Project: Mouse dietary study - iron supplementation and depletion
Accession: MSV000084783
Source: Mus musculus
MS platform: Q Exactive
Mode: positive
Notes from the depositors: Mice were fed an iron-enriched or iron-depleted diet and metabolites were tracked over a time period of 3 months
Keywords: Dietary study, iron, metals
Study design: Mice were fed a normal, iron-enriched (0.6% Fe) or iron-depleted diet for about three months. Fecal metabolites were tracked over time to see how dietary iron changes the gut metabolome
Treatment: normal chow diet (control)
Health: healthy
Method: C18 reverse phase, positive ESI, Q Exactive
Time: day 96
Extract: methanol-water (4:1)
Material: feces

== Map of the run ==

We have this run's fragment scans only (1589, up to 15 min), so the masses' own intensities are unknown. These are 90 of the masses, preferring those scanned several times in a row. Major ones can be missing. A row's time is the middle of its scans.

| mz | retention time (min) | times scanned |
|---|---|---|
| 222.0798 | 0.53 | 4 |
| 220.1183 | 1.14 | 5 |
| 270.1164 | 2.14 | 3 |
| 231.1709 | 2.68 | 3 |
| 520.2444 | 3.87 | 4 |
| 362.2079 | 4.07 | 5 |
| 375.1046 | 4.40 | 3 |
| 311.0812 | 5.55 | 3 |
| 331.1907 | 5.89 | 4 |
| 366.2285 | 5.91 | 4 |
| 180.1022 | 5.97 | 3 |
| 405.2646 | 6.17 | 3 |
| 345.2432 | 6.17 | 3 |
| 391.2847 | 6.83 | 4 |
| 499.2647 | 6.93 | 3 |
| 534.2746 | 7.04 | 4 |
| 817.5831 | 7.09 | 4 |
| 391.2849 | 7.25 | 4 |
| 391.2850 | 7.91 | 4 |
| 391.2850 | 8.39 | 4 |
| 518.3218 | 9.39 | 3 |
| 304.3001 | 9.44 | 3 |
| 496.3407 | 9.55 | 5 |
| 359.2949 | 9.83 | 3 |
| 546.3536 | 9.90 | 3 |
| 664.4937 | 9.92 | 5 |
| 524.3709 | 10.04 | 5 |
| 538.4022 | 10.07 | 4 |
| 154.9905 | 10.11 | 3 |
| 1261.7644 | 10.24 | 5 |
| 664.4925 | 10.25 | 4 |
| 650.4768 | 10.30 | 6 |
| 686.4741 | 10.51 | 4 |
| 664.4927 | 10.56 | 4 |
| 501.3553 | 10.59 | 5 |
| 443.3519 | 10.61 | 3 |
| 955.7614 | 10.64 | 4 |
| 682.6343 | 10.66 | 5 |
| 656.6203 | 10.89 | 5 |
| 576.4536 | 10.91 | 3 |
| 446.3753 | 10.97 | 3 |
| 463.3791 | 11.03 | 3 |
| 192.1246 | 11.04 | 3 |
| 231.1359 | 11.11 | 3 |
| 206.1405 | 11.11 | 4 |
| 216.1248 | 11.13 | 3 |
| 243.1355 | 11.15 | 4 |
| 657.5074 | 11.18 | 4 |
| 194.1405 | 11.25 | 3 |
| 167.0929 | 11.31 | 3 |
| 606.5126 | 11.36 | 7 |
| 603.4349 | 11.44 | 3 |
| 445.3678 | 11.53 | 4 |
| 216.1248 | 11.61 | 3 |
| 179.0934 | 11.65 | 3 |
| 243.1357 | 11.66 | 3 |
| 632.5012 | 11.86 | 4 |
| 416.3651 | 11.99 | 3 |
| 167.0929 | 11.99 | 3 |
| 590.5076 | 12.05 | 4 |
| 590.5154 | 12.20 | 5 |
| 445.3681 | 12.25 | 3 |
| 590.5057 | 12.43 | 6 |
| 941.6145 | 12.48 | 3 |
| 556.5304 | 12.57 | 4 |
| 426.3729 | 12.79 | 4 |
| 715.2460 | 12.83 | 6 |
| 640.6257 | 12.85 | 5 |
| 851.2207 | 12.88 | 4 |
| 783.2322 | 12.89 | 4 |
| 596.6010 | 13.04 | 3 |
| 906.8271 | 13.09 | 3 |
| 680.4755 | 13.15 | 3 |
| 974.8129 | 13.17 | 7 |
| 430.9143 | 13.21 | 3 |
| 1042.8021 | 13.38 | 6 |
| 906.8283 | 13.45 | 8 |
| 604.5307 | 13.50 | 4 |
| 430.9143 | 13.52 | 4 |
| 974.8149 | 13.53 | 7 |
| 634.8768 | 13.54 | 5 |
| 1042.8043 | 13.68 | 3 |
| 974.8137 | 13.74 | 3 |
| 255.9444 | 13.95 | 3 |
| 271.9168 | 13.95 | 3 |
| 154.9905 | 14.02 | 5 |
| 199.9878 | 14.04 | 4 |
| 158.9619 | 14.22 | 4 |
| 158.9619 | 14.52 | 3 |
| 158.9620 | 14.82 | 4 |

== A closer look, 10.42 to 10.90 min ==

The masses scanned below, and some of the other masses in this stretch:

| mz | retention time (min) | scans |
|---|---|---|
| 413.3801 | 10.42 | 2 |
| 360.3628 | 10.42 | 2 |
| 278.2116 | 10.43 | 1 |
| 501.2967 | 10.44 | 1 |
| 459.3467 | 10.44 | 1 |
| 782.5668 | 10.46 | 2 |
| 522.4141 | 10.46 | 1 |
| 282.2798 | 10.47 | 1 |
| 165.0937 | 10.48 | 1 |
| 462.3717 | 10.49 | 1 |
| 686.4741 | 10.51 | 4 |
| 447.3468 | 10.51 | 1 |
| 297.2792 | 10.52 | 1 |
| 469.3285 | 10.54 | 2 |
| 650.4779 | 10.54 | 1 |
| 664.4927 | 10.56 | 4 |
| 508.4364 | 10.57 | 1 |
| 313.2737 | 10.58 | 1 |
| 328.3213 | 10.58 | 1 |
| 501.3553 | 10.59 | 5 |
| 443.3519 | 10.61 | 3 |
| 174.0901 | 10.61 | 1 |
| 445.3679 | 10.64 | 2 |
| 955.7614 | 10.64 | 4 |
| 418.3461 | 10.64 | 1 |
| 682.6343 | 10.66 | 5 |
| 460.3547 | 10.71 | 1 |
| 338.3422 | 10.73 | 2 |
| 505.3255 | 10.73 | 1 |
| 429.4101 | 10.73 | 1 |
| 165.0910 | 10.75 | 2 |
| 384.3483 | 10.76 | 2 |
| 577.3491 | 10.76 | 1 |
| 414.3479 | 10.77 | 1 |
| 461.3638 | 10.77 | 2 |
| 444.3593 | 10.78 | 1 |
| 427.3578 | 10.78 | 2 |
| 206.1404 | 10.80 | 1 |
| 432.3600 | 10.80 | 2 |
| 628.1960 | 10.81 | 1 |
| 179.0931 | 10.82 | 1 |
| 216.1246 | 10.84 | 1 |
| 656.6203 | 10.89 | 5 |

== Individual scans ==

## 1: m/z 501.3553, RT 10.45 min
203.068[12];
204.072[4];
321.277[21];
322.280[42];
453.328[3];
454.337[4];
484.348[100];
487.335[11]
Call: Composition C29H50NaO5+; not identified further. This scan alone may not settle the call.

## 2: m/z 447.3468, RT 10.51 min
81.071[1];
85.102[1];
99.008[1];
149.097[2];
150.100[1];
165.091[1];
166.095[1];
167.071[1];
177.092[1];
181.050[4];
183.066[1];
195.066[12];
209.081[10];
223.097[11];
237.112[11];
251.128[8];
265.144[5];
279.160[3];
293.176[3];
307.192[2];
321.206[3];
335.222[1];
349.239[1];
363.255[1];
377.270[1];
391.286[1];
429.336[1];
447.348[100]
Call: Tentative composition C28H47O4+. This scan alone may not settle the call.
Peak assignments: 81.071: C6H9+; 85.102: C6H13+; 99.008: C4H3O3+; 149.097: C10H13O+; 165.091: C10H13O2+; 167.071: C9H11O3+; 177.092: C11H13O2+; 181.050: C9H9O4+; 183.066: C9H11O4+; 195.066: C10H11O4+; 209.081: C11H13O4+; 223.097: C12H15O4+; 237.112: C13H17O4+; 251.128: C14H19O4+; 265.144: C15H21O4+; 279.160: C16H23O4+; 293.176: C17H25O4+; 307.192: C18H27O4+; 321.206: C19H29O4+; 335.222: C20H31O4+; 349.239: C21H33O4+; 363.255: C22H35O4+; 377.270: C23H37O4+; 391.286: C24H39O4+; 447.348: precursor

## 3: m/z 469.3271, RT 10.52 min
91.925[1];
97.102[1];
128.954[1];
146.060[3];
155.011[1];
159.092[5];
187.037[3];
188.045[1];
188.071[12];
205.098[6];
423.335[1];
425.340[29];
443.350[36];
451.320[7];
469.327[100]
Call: Mass differences fit CO2 to 425.340. Fragments with one fitting formula: 159.092 C10H11N2+.

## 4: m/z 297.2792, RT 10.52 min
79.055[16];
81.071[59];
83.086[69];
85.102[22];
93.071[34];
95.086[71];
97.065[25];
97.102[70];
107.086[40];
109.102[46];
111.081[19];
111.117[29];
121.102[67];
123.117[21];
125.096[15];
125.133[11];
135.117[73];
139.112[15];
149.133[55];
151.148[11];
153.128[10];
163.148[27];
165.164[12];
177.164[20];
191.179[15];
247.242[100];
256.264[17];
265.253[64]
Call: C19H37O2+; most likely C19H36O2 as [M+H]+. No structure assigned. Class: Fatty Acyls.
Peak assignments: 79.055: C6H7+; 81.071: C6H9+; 83.086: C6H11+; 85.102: C6H13+; 93.071: C7H9+; 95.086: C7H11+; 97.065: C6H9O+; 97.102: C7H13+; 107.086: C8H11+; 109.102: C8H13+; 111.081: C7H11O+; 111.117: C8H15+; 121.102: C9H13+; 123.117: C9H15+; 125.096: C8H13O+; 125.133: C9H17+; 135.117: C10H15+; 139.112: C9H15O+; 149.133: C11H17+; 151.148: C11H19+; 153.128: C10H17O+; 163.148: C12H19+; 165.164: C12H21+; 247.242: C18H31+; 265.253: C18H33O+

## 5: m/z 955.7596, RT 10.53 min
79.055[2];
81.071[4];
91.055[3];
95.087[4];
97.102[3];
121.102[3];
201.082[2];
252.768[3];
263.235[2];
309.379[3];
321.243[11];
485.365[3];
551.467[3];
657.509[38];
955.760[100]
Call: Tentative composition C57H104NaO9+.
Peak assignments: 79.055: C6H7+; 81.071: C6H9+; 91.055: C7H7+; 95.087: C7H11+; 97.102: C7H13+; 121.102: C9H13+; 263.235: C16H32NaO+; 321.243: C20H33O3+; 485.365: C31H49O4+; 657.509: C39H70NaO6+; 955.760: precursor

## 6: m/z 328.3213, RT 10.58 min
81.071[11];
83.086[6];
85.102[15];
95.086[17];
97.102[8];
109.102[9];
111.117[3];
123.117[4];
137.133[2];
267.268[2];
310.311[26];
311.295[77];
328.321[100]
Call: Likely NAE 18:0, CCCCCCCCCCCCCCCCCC(=O)NCCO or a close isomer (C20H41NO2, [M+H]+). Class: Organonitrogen compounds.
Peak assignments: 81.071: C6H9+; 83.086: C6H11+; 85.102: C6H13+; 95.086: C7H11+; 97.102: C7H13+; 109.102: C8H13+; 111.117: C8H15+; 123.117: C9H15+; 310.311: C20H40NO+; 311.295: C20H39O2+; 328.321: precursor

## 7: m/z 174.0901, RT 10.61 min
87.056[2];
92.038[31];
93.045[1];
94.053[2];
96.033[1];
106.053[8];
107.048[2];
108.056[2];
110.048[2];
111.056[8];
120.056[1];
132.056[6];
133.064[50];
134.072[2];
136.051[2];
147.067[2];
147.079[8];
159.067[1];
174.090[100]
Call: Mass differences fit HCN to 147.079. Fragments with one fitting formula: 132.056 C7H6N3+.

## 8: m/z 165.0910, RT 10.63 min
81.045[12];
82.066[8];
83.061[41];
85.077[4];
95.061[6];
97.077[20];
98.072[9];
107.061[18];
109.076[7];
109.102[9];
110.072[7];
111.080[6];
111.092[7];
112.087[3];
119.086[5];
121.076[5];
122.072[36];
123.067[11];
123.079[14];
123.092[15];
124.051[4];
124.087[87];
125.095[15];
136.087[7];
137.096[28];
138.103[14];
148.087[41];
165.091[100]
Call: Tentative composition C10H13O2+. This scan alone may not settle the call.

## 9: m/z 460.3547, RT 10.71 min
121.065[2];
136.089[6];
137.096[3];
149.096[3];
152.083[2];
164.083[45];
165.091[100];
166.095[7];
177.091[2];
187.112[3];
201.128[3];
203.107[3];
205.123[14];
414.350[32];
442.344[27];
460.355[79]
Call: Mass differences fit H2O to 442.344, CH2O2 to 414.350. Tentative formulas, best first: C27H46N3O3+ 0.62; C25H51NO4P+ 0.38. Top candidate: [M+H]+ of C27H45N3O3. If C27H46N3O3+: assigned product ions: 442.344 C27H44N3O2+, 414.350 C26H44N3O+, 205.123 C13H17O2+, 165.091 C10H13O2+.

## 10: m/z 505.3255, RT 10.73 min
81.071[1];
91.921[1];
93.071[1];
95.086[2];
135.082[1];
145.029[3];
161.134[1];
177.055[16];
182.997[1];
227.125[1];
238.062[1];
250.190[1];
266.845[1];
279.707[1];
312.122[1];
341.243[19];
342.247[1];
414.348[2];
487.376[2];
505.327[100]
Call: Fragments with one fitting formula: 95.086 C7H11+, 93.071 C7H9+, 81.071 C6H9+.

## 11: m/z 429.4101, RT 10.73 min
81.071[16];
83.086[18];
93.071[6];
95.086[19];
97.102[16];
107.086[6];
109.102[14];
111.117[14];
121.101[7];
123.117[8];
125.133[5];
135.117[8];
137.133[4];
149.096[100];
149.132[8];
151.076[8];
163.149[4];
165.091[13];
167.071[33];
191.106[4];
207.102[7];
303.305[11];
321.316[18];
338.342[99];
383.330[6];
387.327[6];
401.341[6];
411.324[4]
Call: Fragments with one fitting formula: 149.096 C10H13O+, 135.117 C10H15+, 125.133 C9H17+, 123.117 C9H15+, 121.101 C9H13+, 111.117 C8H15+, 109.102 C8H13+, 107.086 C8H11+, 97.102 C7H13+, 95.086 C7H11+, 93.071 C7H9+, 83.086 C6H11+, 81.071 C6H9+.

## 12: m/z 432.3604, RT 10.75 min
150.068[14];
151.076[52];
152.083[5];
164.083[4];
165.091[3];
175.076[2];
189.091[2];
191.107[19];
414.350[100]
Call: Mass differences fit H2O to 414.350. Tentative formulas, best first: C26H46N3O2+ 0.57. Top candidate: [M+H]+ of C26H45N3O2. If C26H46N3O2+: assigned ions: 414.350 C26H44N3O+, 191.107 C12H15O2+, 151.076 C9H11O2+.

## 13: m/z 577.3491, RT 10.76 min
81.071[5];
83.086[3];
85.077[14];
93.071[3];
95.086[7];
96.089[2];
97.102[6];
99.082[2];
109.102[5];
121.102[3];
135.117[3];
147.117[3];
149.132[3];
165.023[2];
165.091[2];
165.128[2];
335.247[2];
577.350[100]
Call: Tentative composition C34H50NaO6+. This ion alone may not settle the call.
Peak assignments: 81.071: C6H9+; 83.086: C6H11+; 93.071: C7H9+; 95.086: C7H11+; 97.102: C7H13+; 99.082: C6H11O+; 109.102: C8H13+; 121.102: C9H13+; 135.117: C10H15+; 147.117: C11H15+; 149.132: C11H17+; 165.091: C10H13O2+; 165.128: C11H17O+; 577.350: precursor

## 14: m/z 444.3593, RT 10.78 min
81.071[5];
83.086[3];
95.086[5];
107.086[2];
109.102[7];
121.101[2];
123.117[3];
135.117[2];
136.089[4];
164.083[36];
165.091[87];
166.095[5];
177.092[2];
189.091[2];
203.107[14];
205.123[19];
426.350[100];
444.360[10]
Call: Level 4: C27H45N3O2 | [M+H]+.
Peak assignments: 81.071: C6H9+; 95.086: C7H11+; 109.102: C8H13+; 165.091: C10H13O2+; 203.107: C13H15O2+; 205.123: C13H17O2+; 426.350: C27H44N3O+; 444.360: precursor

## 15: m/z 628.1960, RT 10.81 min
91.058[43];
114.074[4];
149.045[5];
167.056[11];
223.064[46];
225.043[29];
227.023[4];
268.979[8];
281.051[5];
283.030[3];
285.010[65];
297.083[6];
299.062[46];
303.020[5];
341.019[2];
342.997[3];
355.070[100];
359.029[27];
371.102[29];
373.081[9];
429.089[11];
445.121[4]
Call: Reads as siloxane background ion.

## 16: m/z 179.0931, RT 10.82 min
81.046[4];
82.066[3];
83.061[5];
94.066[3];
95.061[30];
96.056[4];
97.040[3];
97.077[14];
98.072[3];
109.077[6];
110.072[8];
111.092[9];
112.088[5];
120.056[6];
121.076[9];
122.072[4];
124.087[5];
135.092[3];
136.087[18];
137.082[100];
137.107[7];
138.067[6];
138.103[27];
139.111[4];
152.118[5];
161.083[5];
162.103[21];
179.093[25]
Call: C8H11N4O+; most likely C8H10N4O as [M+H]+. No structure assigned.
Peak assignments: 81.046: C4H5N2+; 83.061: C4H7N2+; 95.061: C5H7N2+; 96.056: C4H6N3+; 97.077: C5H9N2+; 109.077: C6H9N2+; 110.072: C5H8N3+; 111.092: C6H11N2+; 112.088: C5H10N3+; 120.056: C6H6N3+; 121.076: C7H9N2+; 124.087: C6H10N3+; 136.087: C7H10N3+; 137.082: C6H9N4+; 138.067: C6H8N3O+; 161.083: C8H9N4+; 179.093: precursor

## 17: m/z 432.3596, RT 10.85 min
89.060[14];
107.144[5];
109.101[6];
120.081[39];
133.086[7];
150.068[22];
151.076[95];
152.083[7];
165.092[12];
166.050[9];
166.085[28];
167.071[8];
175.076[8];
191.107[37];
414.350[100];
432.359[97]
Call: Mass differences fit H2O to 414.350. Tentative formulas, best first: C26H46N3O2+ 0.71. Top candidate: [M+H]+ of C26H45N3O2. If C26H46N3O2+: assigned ions: 414.350 C26H44N3O+, 191.107 C12H15O2+, 175.076 C11H11O2+, 165.092 C10H13O2+, 152.083 C7H10N3O+, 151.076 C9H11O2+, 120.081 C8H10N+, 109.101 C8H13+.

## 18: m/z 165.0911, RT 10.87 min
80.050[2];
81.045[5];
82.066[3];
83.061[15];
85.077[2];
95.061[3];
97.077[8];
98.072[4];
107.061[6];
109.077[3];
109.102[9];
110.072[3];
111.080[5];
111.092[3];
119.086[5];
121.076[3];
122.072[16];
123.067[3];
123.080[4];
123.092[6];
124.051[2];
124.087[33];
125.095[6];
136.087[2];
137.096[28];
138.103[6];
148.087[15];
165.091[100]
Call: Tentative composition C10H13O2+. This scan alone may not settle the call.

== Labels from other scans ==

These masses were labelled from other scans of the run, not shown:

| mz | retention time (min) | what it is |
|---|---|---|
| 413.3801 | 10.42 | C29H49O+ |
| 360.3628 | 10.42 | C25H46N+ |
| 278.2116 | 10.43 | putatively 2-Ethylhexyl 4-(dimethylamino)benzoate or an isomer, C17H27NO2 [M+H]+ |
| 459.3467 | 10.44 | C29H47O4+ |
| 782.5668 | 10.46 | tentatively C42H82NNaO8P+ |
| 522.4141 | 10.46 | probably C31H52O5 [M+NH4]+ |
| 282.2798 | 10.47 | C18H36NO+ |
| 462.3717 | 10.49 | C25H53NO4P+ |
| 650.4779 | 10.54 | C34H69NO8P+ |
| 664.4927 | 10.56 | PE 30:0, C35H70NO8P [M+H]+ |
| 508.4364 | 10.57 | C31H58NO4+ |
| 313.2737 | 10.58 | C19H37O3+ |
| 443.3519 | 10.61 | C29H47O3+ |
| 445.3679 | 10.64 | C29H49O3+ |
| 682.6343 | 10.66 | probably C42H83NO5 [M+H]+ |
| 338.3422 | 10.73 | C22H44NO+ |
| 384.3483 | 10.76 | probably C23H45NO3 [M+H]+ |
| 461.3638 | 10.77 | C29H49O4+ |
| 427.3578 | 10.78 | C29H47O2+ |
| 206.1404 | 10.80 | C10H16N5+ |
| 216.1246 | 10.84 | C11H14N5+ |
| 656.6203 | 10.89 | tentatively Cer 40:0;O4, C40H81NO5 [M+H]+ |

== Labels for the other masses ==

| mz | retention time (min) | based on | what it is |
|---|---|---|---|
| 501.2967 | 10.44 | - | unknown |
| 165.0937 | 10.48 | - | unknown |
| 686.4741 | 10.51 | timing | probably [M+Na]+ of the molecule that gives 664.4927 (PE 30:0) |
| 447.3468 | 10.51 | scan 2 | tentatively C28H47O4+ |
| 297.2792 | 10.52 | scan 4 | probably C19H36O2 [M+H]+ |
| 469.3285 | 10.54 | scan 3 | unknown |
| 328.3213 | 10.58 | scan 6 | likely NAE 18:0 or an isomer, C20H41NO2 [M+H]+ |
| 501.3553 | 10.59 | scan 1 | probably C29H50NaO5+ |
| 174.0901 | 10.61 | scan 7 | unknown |
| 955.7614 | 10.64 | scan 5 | tentatively C57H104NaO9+ |
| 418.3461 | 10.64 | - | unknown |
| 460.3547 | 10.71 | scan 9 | unknown |
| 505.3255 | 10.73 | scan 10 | unknown |
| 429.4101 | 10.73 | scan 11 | unknown |
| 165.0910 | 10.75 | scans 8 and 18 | tentatively C10H13O2+ |
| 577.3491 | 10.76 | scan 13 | tentatively C34H50NaO6+ |
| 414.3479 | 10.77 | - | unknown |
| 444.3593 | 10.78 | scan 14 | probably C27H45N3O2 [M+H]+ |
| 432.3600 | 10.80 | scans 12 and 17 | unknown |
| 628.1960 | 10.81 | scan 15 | probably a siloxane background ion |
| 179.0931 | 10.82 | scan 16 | probably C8H10N4O [M+H]+ |

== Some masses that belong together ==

- At 10.56 min, 2 masses probably come from one molecule, PE 30:0 (C35H70NO8P): 664.4927 [M+H]+ and 686.4741 [M+Na]+.